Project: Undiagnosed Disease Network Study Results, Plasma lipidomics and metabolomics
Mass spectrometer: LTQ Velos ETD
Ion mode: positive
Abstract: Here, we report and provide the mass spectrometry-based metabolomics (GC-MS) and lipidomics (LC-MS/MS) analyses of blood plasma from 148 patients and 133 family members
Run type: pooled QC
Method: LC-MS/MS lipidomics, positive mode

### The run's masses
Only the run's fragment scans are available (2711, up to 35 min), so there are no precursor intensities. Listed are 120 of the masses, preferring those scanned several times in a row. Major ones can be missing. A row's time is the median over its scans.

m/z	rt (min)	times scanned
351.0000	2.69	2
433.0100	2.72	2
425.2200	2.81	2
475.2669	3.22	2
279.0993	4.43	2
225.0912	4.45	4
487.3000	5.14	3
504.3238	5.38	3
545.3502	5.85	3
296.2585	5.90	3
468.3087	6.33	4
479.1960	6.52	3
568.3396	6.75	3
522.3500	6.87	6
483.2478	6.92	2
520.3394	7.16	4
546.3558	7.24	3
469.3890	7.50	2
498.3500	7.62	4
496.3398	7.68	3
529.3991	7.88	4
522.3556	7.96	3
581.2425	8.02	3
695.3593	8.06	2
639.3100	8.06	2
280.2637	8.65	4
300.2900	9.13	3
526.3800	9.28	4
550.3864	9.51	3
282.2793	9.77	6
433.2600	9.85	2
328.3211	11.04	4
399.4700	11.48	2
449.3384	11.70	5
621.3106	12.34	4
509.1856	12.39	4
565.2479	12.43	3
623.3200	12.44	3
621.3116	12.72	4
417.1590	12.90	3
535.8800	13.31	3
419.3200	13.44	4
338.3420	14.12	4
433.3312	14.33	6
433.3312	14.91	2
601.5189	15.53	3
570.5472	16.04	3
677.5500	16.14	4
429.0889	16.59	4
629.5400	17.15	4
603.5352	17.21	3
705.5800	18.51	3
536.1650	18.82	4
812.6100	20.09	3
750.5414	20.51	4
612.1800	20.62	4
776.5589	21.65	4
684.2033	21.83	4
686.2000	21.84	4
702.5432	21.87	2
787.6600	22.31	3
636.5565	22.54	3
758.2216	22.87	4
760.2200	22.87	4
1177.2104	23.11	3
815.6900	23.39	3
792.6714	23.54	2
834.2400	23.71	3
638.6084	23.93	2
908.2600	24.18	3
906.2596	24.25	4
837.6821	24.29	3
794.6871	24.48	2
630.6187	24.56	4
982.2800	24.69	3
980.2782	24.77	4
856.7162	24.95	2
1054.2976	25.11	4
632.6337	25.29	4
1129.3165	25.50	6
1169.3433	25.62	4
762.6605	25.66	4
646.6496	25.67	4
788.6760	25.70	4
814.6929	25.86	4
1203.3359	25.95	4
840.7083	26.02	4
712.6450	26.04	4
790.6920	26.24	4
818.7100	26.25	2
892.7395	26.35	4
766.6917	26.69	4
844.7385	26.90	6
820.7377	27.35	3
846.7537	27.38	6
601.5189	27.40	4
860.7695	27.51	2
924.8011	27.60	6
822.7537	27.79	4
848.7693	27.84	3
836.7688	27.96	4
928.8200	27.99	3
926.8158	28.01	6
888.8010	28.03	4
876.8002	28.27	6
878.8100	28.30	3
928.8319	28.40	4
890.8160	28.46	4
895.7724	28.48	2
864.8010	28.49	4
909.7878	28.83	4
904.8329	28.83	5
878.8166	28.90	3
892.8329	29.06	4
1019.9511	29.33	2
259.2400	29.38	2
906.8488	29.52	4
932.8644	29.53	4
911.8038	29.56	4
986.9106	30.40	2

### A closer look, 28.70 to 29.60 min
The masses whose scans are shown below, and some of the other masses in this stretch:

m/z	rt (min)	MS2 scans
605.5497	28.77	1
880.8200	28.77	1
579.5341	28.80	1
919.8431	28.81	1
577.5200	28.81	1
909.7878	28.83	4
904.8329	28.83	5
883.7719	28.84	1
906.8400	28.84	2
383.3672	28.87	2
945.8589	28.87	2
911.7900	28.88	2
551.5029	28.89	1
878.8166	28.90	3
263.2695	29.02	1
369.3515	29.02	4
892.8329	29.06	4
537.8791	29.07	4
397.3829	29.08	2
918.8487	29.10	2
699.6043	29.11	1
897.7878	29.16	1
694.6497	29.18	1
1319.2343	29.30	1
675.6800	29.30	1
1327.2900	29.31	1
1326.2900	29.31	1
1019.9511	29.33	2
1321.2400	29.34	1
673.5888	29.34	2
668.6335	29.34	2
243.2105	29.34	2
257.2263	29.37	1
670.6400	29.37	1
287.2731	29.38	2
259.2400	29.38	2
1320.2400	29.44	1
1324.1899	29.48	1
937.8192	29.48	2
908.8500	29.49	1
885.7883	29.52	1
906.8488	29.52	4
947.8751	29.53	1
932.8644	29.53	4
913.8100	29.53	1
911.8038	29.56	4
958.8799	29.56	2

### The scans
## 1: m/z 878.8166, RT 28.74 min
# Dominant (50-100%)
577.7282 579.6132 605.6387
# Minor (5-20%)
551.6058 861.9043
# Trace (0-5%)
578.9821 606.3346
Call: Tentative composition C55H108NO6+. A better scan would help confirm this.

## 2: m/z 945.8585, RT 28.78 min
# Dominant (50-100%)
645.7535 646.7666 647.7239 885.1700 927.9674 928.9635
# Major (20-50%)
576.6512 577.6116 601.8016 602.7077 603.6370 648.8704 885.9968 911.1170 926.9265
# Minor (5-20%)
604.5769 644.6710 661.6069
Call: Tentative composition C59H113N2O6+. This ion alone may not settle the call.

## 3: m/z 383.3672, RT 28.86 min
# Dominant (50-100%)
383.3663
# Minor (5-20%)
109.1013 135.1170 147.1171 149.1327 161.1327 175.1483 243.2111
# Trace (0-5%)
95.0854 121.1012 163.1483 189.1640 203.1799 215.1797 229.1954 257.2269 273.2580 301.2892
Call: Composition C28H47+; not identified further. Estimated probability 1.00. Class: Steroids and steroid derivatives.
Peaks: 383.3663 C28H47+ (precursor) | 301.2892 C22H37+ loss of C6H10 | 273.2580 C20H33+ loss of C8H14 | 257.2269 C19H29+ loss of C9H18 | 243.2111 C18H27+ loss of C10H20 | 229.1954 C17H25+ loss of C11H22 | 215.1797 C16H23+ loss of C12H24 | 203.1799 C15H23+ loss of C13H24 | 189.1640 C14H21+ loss of C14H26 | 175.1483 C13H19+ | 163.1483 C12H19+ | 161.1327 C12H17+ | 149.1327 C11H17+ | 147.1171 C11H15+ | 135.1170 C10H15+ | 121.1012 C9H13+ | 109.1013 C8H13+ | 95.0854 C7H11+

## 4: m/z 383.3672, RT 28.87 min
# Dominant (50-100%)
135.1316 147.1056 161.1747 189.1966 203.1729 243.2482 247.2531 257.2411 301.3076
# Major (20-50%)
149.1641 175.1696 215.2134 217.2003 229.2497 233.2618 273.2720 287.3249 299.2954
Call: Composition C28H47+; not identified further. A better scan would help confirm this. Some main peaks are unassigned, so the spectrum may be mixed.

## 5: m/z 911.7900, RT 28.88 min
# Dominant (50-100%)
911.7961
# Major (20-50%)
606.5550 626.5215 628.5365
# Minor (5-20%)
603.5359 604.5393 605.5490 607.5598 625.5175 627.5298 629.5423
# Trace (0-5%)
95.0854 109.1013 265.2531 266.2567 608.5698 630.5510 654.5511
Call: Tentative composition C57H106NaO6+. The selected precursor is its M+2 isotope peak. Estimated probability 0.67.

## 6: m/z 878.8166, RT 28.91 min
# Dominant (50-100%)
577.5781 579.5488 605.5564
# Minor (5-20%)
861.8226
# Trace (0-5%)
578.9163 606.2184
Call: Composition C55H108NO6+; not identified further. A better scan would help confirm this.

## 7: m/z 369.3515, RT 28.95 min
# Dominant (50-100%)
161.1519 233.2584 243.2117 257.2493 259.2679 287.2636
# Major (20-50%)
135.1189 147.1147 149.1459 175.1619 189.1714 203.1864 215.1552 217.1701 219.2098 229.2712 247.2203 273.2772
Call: Tentative composition C27H45+. Some main peaks are unassigned, so the spectrum may be mixed.

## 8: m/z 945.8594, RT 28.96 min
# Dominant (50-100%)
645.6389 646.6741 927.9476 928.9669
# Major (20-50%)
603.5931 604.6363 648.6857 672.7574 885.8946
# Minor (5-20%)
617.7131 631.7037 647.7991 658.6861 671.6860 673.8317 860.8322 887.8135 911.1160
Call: Tentative composition C59H113N2O6+. This ion alone may not settle the call.

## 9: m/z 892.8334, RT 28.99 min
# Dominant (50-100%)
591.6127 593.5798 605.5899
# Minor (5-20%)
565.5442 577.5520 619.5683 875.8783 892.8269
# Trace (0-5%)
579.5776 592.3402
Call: Tentative composition C56H110NO6+. A better scan would help confirm this.

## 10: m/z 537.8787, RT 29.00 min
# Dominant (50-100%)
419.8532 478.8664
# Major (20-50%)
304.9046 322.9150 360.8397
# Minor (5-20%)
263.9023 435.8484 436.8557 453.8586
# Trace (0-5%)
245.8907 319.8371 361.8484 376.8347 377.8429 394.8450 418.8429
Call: Reads as inorganic or metal-containing ion. Estimated probability 0.80.

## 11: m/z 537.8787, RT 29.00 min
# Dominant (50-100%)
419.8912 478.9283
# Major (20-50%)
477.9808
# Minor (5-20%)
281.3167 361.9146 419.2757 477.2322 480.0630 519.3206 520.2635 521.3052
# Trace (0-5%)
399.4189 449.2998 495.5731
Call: Reads as inorganic or metal-containing ion. Estimated probability 0.80.

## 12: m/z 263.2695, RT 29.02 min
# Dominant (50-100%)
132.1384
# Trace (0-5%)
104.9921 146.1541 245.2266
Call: Tentative composition C14H35N2O2+. Estimated probability 0.74.
Peaks: 132.1384 C7H18NO+ loss of C7H17NO

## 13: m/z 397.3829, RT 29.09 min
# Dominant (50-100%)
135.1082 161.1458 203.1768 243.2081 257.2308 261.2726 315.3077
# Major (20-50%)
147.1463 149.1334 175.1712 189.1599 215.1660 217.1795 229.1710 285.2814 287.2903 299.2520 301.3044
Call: Tentative composition C29H49+. A better scan would help confirm this. Some main peaks are unassigned, so the spectrum may be mixed.

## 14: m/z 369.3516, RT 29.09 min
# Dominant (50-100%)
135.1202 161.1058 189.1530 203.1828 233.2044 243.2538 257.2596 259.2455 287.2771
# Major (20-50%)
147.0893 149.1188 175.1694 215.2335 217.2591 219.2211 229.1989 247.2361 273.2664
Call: Tentative composition C27H45+. A better scan would help confirm this. Some main peaks are unassigned, so the spectrum may be mixed.

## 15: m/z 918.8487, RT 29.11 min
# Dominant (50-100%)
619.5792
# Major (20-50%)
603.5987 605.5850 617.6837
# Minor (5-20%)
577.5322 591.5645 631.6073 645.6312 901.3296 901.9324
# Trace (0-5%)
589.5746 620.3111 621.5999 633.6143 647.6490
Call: Composition C58H112NO6+; not identified further. A better scan would help confirm this.

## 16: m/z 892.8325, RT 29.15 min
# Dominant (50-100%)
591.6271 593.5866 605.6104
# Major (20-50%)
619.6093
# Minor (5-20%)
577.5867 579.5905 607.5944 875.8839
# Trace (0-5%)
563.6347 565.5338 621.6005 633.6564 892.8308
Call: Tentative composition C56H110NO6+. A better scan would help confirm this. Estimated probability 0.78.
Peaks: 892.8308 C56H110NO6+ (precursor) | 593.5866 C39H77O3+

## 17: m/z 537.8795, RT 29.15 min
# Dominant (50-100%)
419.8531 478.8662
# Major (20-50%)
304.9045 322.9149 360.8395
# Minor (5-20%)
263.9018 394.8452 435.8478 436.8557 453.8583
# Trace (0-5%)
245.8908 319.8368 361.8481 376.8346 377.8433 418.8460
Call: Reads as inorganic or metal-containing ion. Estimated probability 0.80.

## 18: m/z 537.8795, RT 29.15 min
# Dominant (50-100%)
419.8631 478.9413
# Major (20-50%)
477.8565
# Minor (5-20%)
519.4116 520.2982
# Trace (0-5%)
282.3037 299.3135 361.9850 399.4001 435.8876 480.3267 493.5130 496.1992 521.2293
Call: Reads as inorganic or metal-containing ion. Estimated probability 0.80.

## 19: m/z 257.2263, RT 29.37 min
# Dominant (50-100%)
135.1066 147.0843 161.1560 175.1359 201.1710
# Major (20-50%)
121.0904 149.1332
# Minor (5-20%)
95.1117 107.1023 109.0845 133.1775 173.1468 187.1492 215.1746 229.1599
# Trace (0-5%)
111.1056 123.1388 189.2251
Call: Composition C19H29+; not identified further. A better scan would help confirm this. Some main peaks are unassigned, so the spectrum may be mixed.

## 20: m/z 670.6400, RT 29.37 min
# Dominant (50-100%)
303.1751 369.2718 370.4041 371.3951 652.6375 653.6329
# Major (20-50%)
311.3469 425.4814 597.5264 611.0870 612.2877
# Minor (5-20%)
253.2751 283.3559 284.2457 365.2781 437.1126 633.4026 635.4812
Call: Tentative composition C45H82NO2+. The selected precursor is its M+2 isotope peak.

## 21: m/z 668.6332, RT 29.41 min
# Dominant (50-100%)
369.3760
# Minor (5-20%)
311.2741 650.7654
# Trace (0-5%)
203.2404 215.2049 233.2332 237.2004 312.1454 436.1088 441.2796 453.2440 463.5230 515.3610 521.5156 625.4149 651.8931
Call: Tentative composition C45H82NO2+. A better scan would help confirm this.

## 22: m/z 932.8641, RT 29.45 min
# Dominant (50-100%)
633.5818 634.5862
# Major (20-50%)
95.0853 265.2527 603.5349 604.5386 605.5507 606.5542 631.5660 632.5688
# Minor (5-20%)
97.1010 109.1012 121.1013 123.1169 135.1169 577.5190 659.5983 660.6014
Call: triacylglycerol; TG 56:2; C59H110O6; [M+NH4]+.
Peaks: 659.5983 C43H79O4+ | 633.5818 C41H77O4+ | 631.5660 C41H75O4+ | 605.5507 C39H73O4+ | 603.5349 C39H71O4+ | 577.5190 C37H69O4+ | 265.2527 C18H33O+ | 135.1169 C10H15+ | 123.1169 C9H15+ | 121.1013 C9H13+ | 109.1012 C8H13+ | 97.1010 C7H13+ | 95.0853 C7H11+

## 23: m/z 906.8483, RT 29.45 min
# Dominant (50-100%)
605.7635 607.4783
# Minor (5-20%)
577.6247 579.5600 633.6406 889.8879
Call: Tentative composition C57H112NO6+.

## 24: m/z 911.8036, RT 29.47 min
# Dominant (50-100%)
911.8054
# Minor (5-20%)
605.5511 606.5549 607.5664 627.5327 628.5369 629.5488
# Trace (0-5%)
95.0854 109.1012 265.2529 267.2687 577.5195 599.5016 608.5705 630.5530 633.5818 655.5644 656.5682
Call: Likely formula C57H108O6 ([M+Na]+, ion C57H108NaO6+). Estimated probability 0.87.
Peaks: 911.8054 C57H108NaO6+ (precursor) | 655.5644 C41H76NaO4+ | 627.5327 C39H72NaO4+ | 599.5016 C37H68NaO4+ | 267.2687 C18H35O+ | 265.2529 C18H33O+ | 109.1012 C8H13+ | 95.0854 C7H11+

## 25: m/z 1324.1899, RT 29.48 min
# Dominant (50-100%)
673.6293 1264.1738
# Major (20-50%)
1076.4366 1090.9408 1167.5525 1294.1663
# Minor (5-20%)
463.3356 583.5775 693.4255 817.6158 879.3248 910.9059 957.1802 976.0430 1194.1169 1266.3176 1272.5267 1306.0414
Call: Tentative composition C90H156NaO4+. This ion alone may not settle the call.

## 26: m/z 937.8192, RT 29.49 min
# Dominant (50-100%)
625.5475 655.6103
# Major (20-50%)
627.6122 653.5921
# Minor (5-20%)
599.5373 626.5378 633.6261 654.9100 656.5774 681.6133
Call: Appears at about the same time as scan 22, and together they fit one molecule, C59H110O6, as [M+NH4]+ there and [M+Na]+ here. That would make the ion C59H110NaO6+.

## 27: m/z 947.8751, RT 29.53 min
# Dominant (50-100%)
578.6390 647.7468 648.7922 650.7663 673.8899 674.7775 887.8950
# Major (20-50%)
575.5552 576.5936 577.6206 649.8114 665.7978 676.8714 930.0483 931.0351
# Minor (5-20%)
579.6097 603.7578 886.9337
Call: Tentative composition C59H115N2O6+. A better scan would help confirm this.

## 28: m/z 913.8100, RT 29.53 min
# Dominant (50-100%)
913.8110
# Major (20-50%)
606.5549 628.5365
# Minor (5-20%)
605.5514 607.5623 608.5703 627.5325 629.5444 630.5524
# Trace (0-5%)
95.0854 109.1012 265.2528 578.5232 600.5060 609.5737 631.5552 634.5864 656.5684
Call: Composition C57H108NaO6+; not identified further. The selected precursor is its M+2 isotope peak. Estimated probability 0.92.

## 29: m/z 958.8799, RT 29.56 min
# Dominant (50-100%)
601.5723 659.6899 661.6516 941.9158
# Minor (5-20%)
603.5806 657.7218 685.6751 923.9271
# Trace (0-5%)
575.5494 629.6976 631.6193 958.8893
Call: Composition C61H116NO6+; not identified further.

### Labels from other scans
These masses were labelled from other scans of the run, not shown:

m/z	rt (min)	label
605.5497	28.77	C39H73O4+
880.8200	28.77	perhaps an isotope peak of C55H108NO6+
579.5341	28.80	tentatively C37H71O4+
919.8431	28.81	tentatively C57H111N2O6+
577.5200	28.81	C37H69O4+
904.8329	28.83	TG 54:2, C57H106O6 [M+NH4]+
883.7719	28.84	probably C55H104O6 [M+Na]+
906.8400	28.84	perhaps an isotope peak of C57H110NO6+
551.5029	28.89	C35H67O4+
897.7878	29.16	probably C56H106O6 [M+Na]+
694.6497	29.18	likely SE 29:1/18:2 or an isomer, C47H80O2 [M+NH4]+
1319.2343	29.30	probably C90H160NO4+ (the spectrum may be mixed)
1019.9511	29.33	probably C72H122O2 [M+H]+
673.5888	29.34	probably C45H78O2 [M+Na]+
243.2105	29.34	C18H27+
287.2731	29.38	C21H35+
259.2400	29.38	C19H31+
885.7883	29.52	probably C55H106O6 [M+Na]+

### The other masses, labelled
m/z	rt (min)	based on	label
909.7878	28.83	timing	probably [M+Na]+ of the molecule that gives 904.8329 (TG 54:2)
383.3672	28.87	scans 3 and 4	C28H47+
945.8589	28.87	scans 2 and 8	tentatively C59H113N2O6+
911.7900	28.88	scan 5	perhaps an isotope peak of C57H106NaO6+
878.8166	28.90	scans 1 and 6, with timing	probably [M+NH4]+ of the molecule that gives 883.7719 (C55H104O6)
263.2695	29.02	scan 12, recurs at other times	tentatively C14H35N2O2+ (perhaps background, or a peak's tail)
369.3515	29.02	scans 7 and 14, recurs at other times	tentatively C27H45+ (the spectrum may be mixed) (perhaps background, or a peak's tail)
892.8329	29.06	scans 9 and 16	tentatively C56H110NO6+
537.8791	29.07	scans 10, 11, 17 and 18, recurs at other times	probably an inorganic or metal-containing ion (perhaps background, or a peak's tail)
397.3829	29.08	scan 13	tentatively C29H49+ (the spectrum may be mixed)
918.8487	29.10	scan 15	probably C58H112NO6+
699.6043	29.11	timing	probably [M+Na]+ of the molecule that gives 694.6497 (likely SE 29:1/18:2 or an isomer)
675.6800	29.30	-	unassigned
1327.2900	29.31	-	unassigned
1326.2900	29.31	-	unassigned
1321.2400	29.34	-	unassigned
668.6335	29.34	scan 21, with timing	probably [M+NH4]+ of the molecule that gives 673.5888 (C45H78O2)
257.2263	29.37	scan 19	probably C19H29+ (the spectrum may be mixed)
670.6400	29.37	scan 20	perhaps an isotope peak of C45H82NO2+
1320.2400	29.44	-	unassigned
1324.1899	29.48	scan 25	tentatively C90H156NaO4+
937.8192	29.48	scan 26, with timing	probably [M+Na]+ of the molecule that gives 932.8644 (TG 56:2)
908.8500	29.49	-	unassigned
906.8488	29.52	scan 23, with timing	probably [M+NH4]+ of the molecule that gives 911.8038 (C57H108O6)
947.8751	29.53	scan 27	tentatively C59H115N2O6+
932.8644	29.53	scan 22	TG 56:2, C59H110O6 [M+NH4]+
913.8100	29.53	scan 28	perhaps an isotope peak of C57H108NaO6+
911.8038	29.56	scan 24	probably C57H108O6 [M+Na]+
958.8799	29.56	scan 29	probably C61H116NO6+

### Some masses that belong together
- At 28.83 min, 2 masses probably come from one molecule, TG 54:2 (C57H106O6): 904.8329 [M+NH4]+ and 909.7878 [M+Na]+.
- At 28.84 min, 2 masses probably come from one molecule, C55H104O6: 883.7719 [M+Na]+ and 878.8166 [M+NH4]+.
- At 29.18 min, 2 masses probably come from one molecule, likely SE 29:1/18:2 or an isomer (C47H80O2): 694.6497 [M+NH4]+ and 699.6043 [M+Na]+.
- At 29.34 min, 2 masses probably come from one molecule, C45H78O2: 673.5888 [M+Na]+ and 668.6335 [M+NH4]+.
- At 29.53 min, 2 masses probably come from one molecule, TG 56:2 (C59H110O6): 932.8644 [M+NH4]+ and 937.8192 [M+Na]+.
- At 29.56 min, 2 masses probably come from one molecule, C57H108O6: 911.8038 [M+Na]+ and 906.8488 [M+NH4]+.